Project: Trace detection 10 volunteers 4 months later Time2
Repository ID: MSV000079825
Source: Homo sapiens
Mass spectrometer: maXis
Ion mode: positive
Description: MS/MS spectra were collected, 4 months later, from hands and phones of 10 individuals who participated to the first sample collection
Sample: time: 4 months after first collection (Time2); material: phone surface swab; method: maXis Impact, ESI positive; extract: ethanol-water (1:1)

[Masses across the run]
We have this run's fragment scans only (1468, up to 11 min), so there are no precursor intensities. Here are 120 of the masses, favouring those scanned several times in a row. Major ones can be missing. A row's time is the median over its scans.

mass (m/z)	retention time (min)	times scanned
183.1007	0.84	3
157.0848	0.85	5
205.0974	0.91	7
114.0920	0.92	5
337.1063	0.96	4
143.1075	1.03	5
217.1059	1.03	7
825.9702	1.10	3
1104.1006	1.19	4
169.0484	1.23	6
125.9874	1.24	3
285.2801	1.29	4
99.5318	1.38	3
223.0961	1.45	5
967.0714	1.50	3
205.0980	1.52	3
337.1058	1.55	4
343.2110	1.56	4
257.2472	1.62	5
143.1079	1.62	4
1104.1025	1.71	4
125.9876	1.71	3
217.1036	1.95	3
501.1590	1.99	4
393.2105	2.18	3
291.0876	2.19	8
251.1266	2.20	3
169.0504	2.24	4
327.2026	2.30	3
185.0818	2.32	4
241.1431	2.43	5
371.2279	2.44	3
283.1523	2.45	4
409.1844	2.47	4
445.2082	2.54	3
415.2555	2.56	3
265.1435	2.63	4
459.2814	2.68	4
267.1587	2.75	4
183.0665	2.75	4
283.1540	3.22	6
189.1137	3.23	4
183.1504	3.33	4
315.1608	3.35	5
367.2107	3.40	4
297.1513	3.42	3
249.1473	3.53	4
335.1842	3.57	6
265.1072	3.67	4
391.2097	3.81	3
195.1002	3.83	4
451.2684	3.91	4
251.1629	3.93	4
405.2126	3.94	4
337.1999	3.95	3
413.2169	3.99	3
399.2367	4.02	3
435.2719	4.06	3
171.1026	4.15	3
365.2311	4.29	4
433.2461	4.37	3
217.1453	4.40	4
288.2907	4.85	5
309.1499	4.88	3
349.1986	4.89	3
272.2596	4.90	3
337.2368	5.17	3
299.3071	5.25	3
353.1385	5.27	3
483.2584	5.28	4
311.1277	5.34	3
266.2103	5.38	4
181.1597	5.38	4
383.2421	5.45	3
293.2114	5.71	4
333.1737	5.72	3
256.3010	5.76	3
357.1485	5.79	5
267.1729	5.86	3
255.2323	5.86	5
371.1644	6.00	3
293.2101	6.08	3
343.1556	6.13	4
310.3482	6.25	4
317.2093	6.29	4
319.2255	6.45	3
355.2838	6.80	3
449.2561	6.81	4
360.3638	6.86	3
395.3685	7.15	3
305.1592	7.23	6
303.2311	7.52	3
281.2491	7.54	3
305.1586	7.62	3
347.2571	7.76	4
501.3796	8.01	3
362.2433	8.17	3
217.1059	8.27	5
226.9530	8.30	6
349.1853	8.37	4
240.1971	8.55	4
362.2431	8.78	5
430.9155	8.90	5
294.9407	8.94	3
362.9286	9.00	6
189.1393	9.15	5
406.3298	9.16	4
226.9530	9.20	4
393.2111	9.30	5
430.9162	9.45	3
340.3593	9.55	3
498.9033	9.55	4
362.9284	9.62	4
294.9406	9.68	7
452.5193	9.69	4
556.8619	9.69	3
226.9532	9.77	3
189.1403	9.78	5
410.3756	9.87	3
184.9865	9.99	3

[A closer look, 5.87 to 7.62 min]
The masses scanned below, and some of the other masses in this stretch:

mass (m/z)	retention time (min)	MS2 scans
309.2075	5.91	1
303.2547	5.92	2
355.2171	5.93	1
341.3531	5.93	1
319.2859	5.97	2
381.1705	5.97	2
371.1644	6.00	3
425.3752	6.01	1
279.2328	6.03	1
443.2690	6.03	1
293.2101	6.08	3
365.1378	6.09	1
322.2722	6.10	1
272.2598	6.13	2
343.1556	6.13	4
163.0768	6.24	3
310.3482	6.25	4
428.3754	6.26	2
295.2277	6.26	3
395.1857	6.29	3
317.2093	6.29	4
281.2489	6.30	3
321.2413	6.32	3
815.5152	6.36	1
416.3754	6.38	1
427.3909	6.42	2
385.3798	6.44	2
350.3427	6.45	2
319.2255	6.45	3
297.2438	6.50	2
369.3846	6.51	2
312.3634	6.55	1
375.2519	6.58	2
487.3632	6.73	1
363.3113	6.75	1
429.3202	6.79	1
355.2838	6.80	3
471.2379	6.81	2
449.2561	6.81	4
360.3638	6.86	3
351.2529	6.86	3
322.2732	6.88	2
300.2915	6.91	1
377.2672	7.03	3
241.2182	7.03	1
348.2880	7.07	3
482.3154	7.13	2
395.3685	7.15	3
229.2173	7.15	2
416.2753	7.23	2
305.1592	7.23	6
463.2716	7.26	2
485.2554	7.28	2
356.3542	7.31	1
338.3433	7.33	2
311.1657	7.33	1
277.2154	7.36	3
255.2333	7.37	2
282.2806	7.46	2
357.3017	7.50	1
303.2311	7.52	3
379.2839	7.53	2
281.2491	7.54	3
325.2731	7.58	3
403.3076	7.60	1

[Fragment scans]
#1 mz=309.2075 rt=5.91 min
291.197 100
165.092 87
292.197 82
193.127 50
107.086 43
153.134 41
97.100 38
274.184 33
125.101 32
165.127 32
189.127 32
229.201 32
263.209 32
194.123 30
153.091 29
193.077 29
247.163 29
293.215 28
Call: Tentative composition C18H29O4+. Much of the strong signal is not assigned to this ion.

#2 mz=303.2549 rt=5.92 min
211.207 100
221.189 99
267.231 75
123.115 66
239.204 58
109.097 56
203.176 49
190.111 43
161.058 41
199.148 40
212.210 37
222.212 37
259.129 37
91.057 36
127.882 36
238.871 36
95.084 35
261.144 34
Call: Tentative composition C17H35O4+. Much of the strong signal is not assigned to this ion.

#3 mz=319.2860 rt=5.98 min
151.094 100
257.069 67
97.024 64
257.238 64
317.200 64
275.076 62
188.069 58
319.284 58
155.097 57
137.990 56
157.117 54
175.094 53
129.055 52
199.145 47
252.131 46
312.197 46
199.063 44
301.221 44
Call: Tentative composition C18H39O4+. A better scan would help confirm this. Much of the strong signal is not assigned to this ion.

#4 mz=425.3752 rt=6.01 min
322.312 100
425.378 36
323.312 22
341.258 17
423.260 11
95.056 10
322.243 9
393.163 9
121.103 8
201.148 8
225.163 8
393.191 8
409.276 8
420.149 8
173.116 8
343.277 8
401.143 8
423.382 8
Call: Tentatively CCCCCCCCC=CCCCCCCCC(=O)NCCC[N+](C)(C)CC(=O)[O-] or a related isomer (C25H48N2O3, [M+H]+). A better scan would help confirm this.
Assigned peaks: m/z 322.312 C21H40NO+ (loss of C4H9NO2); m/z 225.163 C17H21+; m/z 201.148 C11H21O3+; m/z 173.116 C9H17O3+

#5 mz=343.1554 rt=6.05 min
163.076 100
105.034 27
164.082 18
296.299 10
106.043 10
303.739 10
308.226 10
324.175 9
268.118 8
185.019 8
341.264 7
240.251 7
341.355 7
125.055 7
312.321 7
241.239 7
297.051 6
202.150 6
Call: [M+H]+ of C20H22O5; best candidate, uncertain: Di(propylene glycol) dibenzoate, CC(COCC(C)OC(=O)c1ccccc1)OC(=O)c1ccccc1.
Assigned peaks: m/z 163.076 C10H11O2+ (loss of C10H12O3); m/z 105.034 C7H5O+
Possible structures for C20H22O5 [M+H]+ (probability): Di(propylene glycol) dibenzoate, CC(COCC(C)OC(=O)c1ccccc1)OC(=O)c1ccccc1, p=0.59; 2-(2-benzoyloxypropoxy)propyl benzoate, CC(COC(=O)c1ccccc1)OCC(C)OC(=O)c1ccccc1, p=0.08; 3-(3-benzoyloxypropoxy)propyl benzoate, O=C(OCCCOCCCOC(=O)c1ccccc1)c1ccccc1, p=0.07; something else, p=0.26

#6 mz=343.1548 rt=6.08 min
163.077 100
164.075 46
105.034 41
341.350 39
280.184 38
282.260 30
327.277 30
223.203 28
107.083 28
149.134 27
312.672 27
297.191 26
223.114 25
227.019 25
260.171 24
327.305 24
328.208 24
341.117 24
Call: Tentative composition C20H23O5+. A better scan would help confirm this. Much of the strong signal is not assigned to this ion.

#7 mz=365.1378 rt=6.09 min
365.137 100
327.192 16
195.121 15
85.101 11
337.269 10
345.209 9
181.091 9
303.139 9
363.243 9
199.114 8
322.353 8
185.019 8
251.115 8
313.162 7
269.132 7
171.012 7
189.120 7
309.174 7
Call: Comes out with scan 5, and together they fit one molecule, C20H22O5, as [M+H]+ there and [M+Na]+ here. The ion is then C20H22NaO5+.

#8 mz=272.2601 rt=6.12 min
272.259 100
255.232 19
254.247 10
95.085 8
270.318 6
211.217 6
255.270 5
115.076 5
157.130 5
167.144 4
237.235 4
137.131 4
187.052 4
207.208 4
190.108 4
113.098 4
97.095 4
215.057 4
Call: Tentative composition C16H34NO2+.

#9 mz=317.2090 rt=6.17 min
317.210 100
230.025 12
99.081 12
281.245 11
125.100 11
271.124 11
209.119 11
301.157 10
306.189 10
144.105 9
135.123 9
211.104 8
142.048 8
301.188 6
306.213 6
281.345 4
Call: Tentative composition C18H30NaO3+. Another ion of the same compound would help confirm this.

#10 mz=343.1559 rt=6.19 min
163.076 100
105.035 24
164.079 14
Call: [M+H]+ of C20H22O5; best candidate, uncertain: Di(propylene glycol) dibenzoate, CC(COCC(C)OC(=O)c1ccccc1)OC(=O)c1ccccc1. Likely class: Benzene and substituted derivatives.
Assigned peaks: m/z 163.076 C10H11O2+ (loss of C10H12O3); m/z 105.035 C7H5O+
Possible structures for C20H22O5 [M+H]+ (probability): Di(propylene glycol) dibenzoate, CC(COCC(C)OC(=O)c1ccccc1)OC(=O)c1ccccc1, p=0.61; 2-(2-benzoyloxypropoxy)propyl benzoate, CC(COC(=O)c1ccccc1)OCC(C)OC(=O)c1ccccc1, p=0.11; 3-(3-benzoyloxypropoxy)propyl benzoate, O=C(OCCCOCCCOC(=O)c1ccccc1)c1ccccc1, p=0.10; 2-(1-benzoyloxypropan-2-yloxy)propyl benzoate, CC(COC(=O)c1ccccc1)OC(C)COC(=O)c1ccccc1, p=0.09; something else, p=0.09

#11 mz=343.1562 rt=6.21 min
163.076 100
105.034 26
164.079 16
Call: [M+H]+ of C20H22O5; best candidate, uncertain: Di(propylene glycol) dibenzoate, CC(COCC(C)OC(=O)c1ccccc1)OC(=O)c1ccccc1. Likely class: Benzene and substituted derivatives.
Assigned peaks: m/z 163.076 C10H11O2+ (loss of C10H12O3); m/z 105.034 C7H5O+
Possible structures for C20H22O5 [M+H]+ (probability): Di(propylene glycol) dibenzoate, CC(COCC(C)OC(=O)c1ccccc1)OC(=O)c1ccccc1, p=0.61; 2-(2-benzoyloxypropoxy)propyl benzoate, CC(COC(=O)c1ccccc1)OCC(C)OC(=O)c1ccccc1, p=0.11; 3-(3-benzoyloxypropoxy)propyl benzoate, O=C(OCCCOCCCOC(=O)c1ccccc1)c1ccccc1, p=0.10; 2-(1-benzoyloxypropan-2-yloxy)propyl benzoate, CC(COC(=O)c1ccccc1)OC(C)COC(=O)c1ccccc1, p=0.09; something else, p=0.09

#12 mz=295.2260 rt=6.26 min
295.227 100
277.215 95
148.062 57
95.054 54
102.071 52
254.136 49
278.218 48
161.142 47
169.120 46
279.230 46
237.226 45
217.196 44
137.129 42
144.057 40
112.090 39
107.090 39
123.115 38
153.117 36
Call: Tentative composition C18H31O3+. Much of the strong signal is not assigned to this ion.

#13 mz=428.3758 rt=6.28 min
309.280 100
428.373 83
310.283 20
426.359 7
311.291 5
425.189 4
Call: Tentatively CCCCCCCCC=CCCCCCCCC(=O)OCC[N+](C)(CCO)CCO or a related isomer (C25H50NO4, [M]+).
Assigned peaks: m/z 428.373 precursor; m/z 311.291 C20H39O2+ (loss of C5H11NO2); m/z 309.280 C20H37O2+ (loss of C5H13NO2)

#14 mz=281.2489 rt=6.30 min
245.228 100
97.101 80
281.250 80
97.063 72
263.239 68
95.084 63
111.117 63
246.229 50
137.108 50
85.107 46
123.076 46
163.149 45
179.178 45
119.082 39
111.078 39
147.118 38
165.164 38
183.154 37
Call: Tentative composition C18H33O2+.
Assigned peaks: m/z 281.250 precursor; m/z 263.239 C18H31O+ (loss of H2O); m/z 245.228 C18H29+ (loss of 2 H2O); m/z 179.178 C13H23+ (loss of C5H10O2); m/z 165.164 C12H21+ (loss of C6H12O2); m/z 163.149 C12H19+ (loss of C6H14O2); m/z 147.118 C11H15+; m/z 111.117 C8H15+ (loss of C10H18O2); m/z 111.078 C7H11O+ (loss of C11H22O); m/z 97.101 C7H13+ (loss of C11H20O2); m/z 97.063 C6H9O+ (loss of C12H24O); m/z 95.084 C7H11+ (loss of C11H22O2)

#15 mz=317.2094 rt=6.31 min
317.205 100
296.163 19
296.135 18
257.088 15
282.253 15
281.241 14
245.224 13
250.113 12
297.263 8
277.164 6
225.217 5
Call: Tentative composition C18H30NaO3+. Another ion of the same compound would help confirm this.

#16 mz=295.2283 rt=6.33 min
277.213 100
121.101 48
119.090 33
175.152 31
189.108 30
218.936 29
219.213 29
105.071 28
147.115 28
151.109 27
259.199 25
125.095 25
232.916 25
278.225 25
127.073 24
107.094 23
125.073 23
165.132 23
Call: Tentative composition C18H31O3+. Much of the strong signal is not assigned to this ion.

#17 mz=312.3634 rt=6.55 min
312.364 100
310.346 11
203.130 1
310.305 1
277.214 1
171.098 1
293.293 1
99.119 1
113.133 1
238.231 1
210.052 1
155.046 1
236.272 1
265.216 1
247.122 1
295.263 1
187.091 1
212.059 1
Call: Tentative composition C21H46N+.

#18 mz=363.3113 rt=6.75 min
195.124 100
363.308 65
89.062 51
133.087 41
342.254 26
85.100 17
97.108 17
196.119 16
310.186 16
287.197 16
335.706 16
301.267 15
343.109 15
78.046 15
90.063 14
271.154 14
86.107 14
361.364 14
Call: Tentatively 3,6,9,12-Tetraoxatetracosan-1-ol, CCCCCCCCCCCCOCCOCCOCCOCCO or a related isomer (C20H42O5, [M+H]+).

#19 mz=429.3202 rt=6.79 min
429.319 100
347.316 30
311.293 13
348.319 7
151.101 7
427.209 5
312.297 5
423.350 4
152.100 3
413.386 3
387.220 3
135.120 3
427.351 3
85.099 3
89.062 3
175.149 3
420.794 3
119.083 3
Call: Tentative composition C22H46NaO6+. Another ion of the same compound would help confirm this.
Assigned peaks: m/z 429.319 precursor; m/z 347.316 C20H43O4+ (loss of C2H3NaO2); m/z 311.293 C20H39O2+; m/z 175.149 C13H19+

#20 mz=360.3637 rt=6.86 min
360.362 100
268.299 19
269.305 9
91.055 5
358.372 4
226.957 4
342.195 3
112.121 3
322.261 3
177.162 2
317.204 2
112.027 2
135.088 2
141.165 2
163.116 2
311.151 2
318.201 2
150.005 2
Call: Tentatively Cetalkonium, CCCCCCCCCCCCCCCC[N+](C)(C)Cc1ccccc1 or a related isomer (C25H46N, [M]+). Likely class: Benzene and substituted derivatives.
Assigned peaks: m/z 360.362 precursor; m/z 268.299 C18H38N+ (loss of C7H8); m/z 177.162 C13H21+ (loss of C12H25N); m/z 141.165 C10H21+; m/z 91.055 C7H7+

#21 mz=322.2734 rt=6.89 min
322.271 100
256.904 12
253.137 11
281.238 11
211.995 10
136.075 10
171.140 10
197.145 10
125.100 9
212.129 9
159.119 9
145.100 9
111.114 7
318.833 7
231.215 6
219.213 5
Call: Tentative composition C20H36NO2+.

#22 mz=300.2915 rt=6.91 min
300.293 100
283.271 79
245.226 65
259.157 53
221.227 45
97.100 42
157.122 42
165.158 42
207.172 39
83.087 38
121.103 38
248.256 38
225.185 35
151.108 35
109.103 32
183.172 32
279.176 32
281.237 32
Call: Tentative composition C18H38NO2+. Much of the strong signal is not assigned to this ion.

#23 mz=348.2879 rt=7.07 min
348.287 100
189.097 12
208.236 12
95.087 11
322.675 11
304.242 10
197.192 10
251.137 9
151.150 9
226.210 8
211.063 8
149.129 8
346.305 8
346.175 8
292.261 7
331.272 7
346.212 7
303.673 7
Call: Tentative composition C22H38NO2+. A better scan would help confirm this.

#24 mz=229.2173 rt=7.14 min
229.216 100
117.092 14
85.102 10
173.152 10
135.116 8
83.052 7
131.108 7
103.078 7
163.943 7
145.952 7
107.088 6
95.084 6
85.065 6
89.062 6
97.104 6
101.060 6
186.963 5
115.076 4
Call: Tentative composition C14H29O2+.
Assigned peaks: m/z 229.216 precursor; m/z 173.152 C10H21O2+ (loss of C4H8); m/z 131.108 C7H15O2+ (loss of C7H14); m/z 117.092 C6H13O2+ (loss of C8H16); m/z 115.076 C6H11O2+ (loss of C8H18); m/z 101.060 C5H9O2+ (loss of C9H20); m/z 95.084 C7H11+; m/z 85.102 C6H13+ (loss of C8H16O2); m/z 85.065 C5H9O+ (loss of C9H20O)

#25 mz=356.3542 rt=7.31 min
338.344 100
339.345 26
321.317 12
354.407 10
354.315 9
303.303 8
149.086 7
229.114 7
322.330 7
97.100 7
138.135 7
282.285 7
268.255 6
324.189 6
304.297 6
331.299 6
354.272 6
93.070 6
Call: Ion formula C22H46NO2+; adduct and structure open.
Assigned peaks: m/z 338.344 C22H44NO+ (loss of H2O); m/z 321.317 C22H41O+ (loss of H2O + NH3); m/z 304.297 C21H38N+; m/z 303.303 C22H39+ (loss of 2 H2O + NH3); m/z 97.100 C7H13+; m/z 93.070 C7H9+

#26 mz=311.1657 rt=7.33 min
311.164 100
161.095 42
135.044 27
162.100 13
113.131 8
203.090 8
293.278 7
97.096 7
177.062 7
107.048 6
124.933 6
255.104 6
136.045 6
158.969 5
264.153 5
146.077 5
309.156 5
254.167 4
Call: [M+H]+ of C20H22O3: Avobenzone, COc1ccc(C(=O)CC(=O)c2ccc(C(C)(C)C)cc2)cc1, or an isomer much like it. Likely class: Linear 1,3-diarylpropanoids.
Assigned peaks: m/z 311.164 precursor; m/z 255.104 C16H15O3+ (loss of C4H8); m/z 161.095 C11H13O+ (loss of C9H10O2); m/z 135.044 C8H7O2+ (loss of C12H16O); m/z 113.131 C8H17+ (loss of C12H6O3); m/z 107.048 C7H7O+
Possible structures for C20H22O3 [M+H]+ (probability): Avobenzone, COc1ccc(C(=O)CC(=O)c2ccc(C(C)(C)C)cc2)cc1, p=0.44; 1-(4-tert-butylphenyl)-3-(3-methoxyphenyl)propane-1,3-dione, COc1cccc(C(=O)CC(=O)c2ccc(C(C)(C)C)cc2)c1, p=0.12; something else, p=0.44

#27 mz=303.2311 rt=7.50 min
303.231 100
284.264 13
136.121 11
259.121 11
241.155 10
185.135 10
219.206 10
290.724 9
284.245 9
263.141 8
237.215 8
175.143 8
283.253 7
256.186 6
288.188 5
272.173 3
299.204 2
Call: Tentative composition C18H32NaO2+. Another ion of the same compound would help confirm this.

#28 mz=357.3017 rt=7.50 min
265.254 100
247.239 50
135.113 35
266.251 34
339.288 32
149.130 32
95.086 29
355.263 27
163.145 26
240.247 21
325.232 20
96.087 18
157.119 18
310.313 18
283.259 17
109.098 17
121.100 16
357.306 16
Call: Ion formula C21H41O4+; adduct and structure open. Much of the strong signal is not assigned to this ion.

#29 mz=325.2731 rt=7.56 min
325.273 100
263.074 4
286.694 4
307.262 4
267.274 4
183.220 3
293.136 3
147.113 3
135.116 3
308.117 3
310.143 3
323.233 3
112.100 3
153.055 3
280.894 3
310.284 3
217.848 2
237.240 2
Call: Ion formula C18H38NaO3+; adduct and structure open. Another ion of the same compound would help confirm this.

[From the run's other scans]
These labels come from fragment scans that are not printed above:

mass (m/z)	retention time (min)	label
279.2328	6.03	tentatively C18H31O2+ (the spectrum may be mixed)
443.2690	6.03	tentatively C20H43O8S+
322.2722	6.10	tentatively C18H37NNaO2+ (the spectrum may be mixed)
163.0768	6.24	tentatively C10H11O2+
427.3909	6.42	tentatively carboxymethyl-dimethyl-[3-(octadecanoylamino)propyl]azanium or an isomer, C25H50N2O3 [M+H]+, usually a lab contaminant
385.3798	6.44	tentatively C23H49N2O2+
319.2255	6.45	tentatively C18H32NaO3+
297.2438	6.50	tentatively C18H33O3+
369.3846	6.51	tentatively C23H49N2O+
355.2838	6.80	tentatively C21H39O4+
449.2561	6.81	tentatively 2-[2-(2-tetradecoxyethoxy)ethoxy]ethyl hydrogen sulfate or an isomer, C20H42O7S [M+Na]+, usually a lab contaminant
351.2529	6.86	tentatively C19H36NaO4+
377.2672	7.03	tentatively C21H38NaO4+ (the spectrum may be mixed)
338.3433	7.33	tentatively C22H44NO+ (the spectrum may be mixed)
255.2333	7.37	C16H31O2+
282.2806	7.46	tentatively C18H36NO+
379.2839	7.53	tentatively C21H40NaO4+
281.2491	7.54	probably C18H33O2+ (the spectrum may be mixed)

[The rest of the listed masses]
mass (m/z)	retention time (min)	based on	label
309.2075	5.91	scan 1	tentatively C18H29O4+ (the spectrum may be mixed)
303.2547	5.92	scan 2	tentatively C17H35O4+ (the spectrum may be mixed)
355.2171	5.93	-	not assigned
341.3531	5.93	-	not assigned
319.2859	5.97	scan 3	tentatively C18H39O4+ (the spectrum may be mixed)
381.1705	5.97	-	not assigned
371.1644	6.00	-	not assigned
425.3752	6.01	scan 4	tentatively CCCCCCCCC=CCCCCCCCC(=O)NCCC[N+](C)(C)CC(=O)[O-] or an isomer, C25H48N2O3 [M+H]+, usually a lab contaminant
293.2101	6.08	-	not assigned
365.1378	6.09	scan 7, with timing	probably [M+Na]+ of the molecule that gives 343.1556 (tentatively Di(propylene glycol) dibenzoate), usually a lab contaminant
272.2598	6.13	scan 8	tentatively C16H34NO2+
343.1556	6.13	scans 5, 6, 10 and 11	tentatively Di(propylene glycol) dibenzoate, C20H22O5 [M+H]+, usually a lab contaminant
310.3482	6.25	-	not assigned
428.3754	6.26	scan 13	tentatively CCCCCCCCC=CCCCCCCCC(=O)OCC[N+](C)(CCO)CCO or an isomer, C25H50NO4 [M]+, usually a lab contaminant
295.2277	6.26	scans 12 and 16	tentatively C18H31O3+ (the spectrum may be mixed)
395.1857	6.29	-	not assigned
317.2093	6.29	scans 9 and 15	tentatively C18H30NaO3+
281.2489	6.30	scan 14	tentatively C18H33O2+
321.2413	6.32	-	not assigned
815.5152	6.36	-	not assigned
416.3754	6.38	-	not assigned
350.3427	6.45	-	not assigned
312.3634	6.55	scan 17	tentatively C21H46N+
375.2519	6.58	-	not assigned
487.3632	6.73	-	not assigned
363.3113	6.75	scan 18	tentatively 3,6,9,12-Tetraoxatetracosan-1-ol or an isomer, C20H42O5 [M+H]+, usually a lab contaminant
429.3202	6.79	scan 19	tentatively C22H46NaO6+
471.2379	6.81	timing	probably [M+2Na-H]+ of the molecule that gives 449.2561 (C20H42O7S), usually a lab contaminant
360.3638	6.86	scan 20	tentatively Cetalkonium or an isomer, C25H46N [M]+, usually a lab contaminant
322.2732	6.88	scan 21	tentatively C20H36NO2+
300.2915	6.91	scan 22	tentatively C18H38NO2+ (the spectrum may be mixed)
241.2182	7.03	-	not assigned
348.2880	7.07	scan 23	tentatively C22H38NO2+
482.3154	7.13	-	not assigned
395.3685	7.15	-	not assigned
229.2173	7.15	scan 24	tentatively C14H29O2+
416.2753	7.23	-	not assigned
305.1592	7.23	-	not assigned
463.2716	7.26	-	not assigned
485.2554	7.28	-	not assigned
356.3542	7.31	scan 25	C22H46NO2+
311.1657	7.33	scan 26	Avobenzone or an isomer, C20H22O3 [M+H]+
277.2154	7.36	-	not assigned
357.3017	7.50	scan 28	probably C21H41O4+ (the spectrum may be mixed)
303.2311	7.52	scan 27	tentatively C18H32NaO2+
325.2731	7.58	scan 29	probably C18H38NaO3+
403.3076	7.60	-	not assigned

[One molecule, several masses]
- At 6.13 min, 2 masses probably come from one molecule, tentatively Di(propylene glycol) dibenzoate (C20H22O5), usually a lab contaminant: 343.1556 [M+H]+ and 365.1378 [M+Na]+.
- At 6.81 min, 2 masses probably come from one molecule, tentatively 2-[2-(2-tetradecoxyethoxy)ethoxy]ethyl hydrogen sulfate or an isomer (C20H42O7S), usually a lab contaminant: 449.2561 [M+Na]+ and 471.2379 [M+2Na-H]+.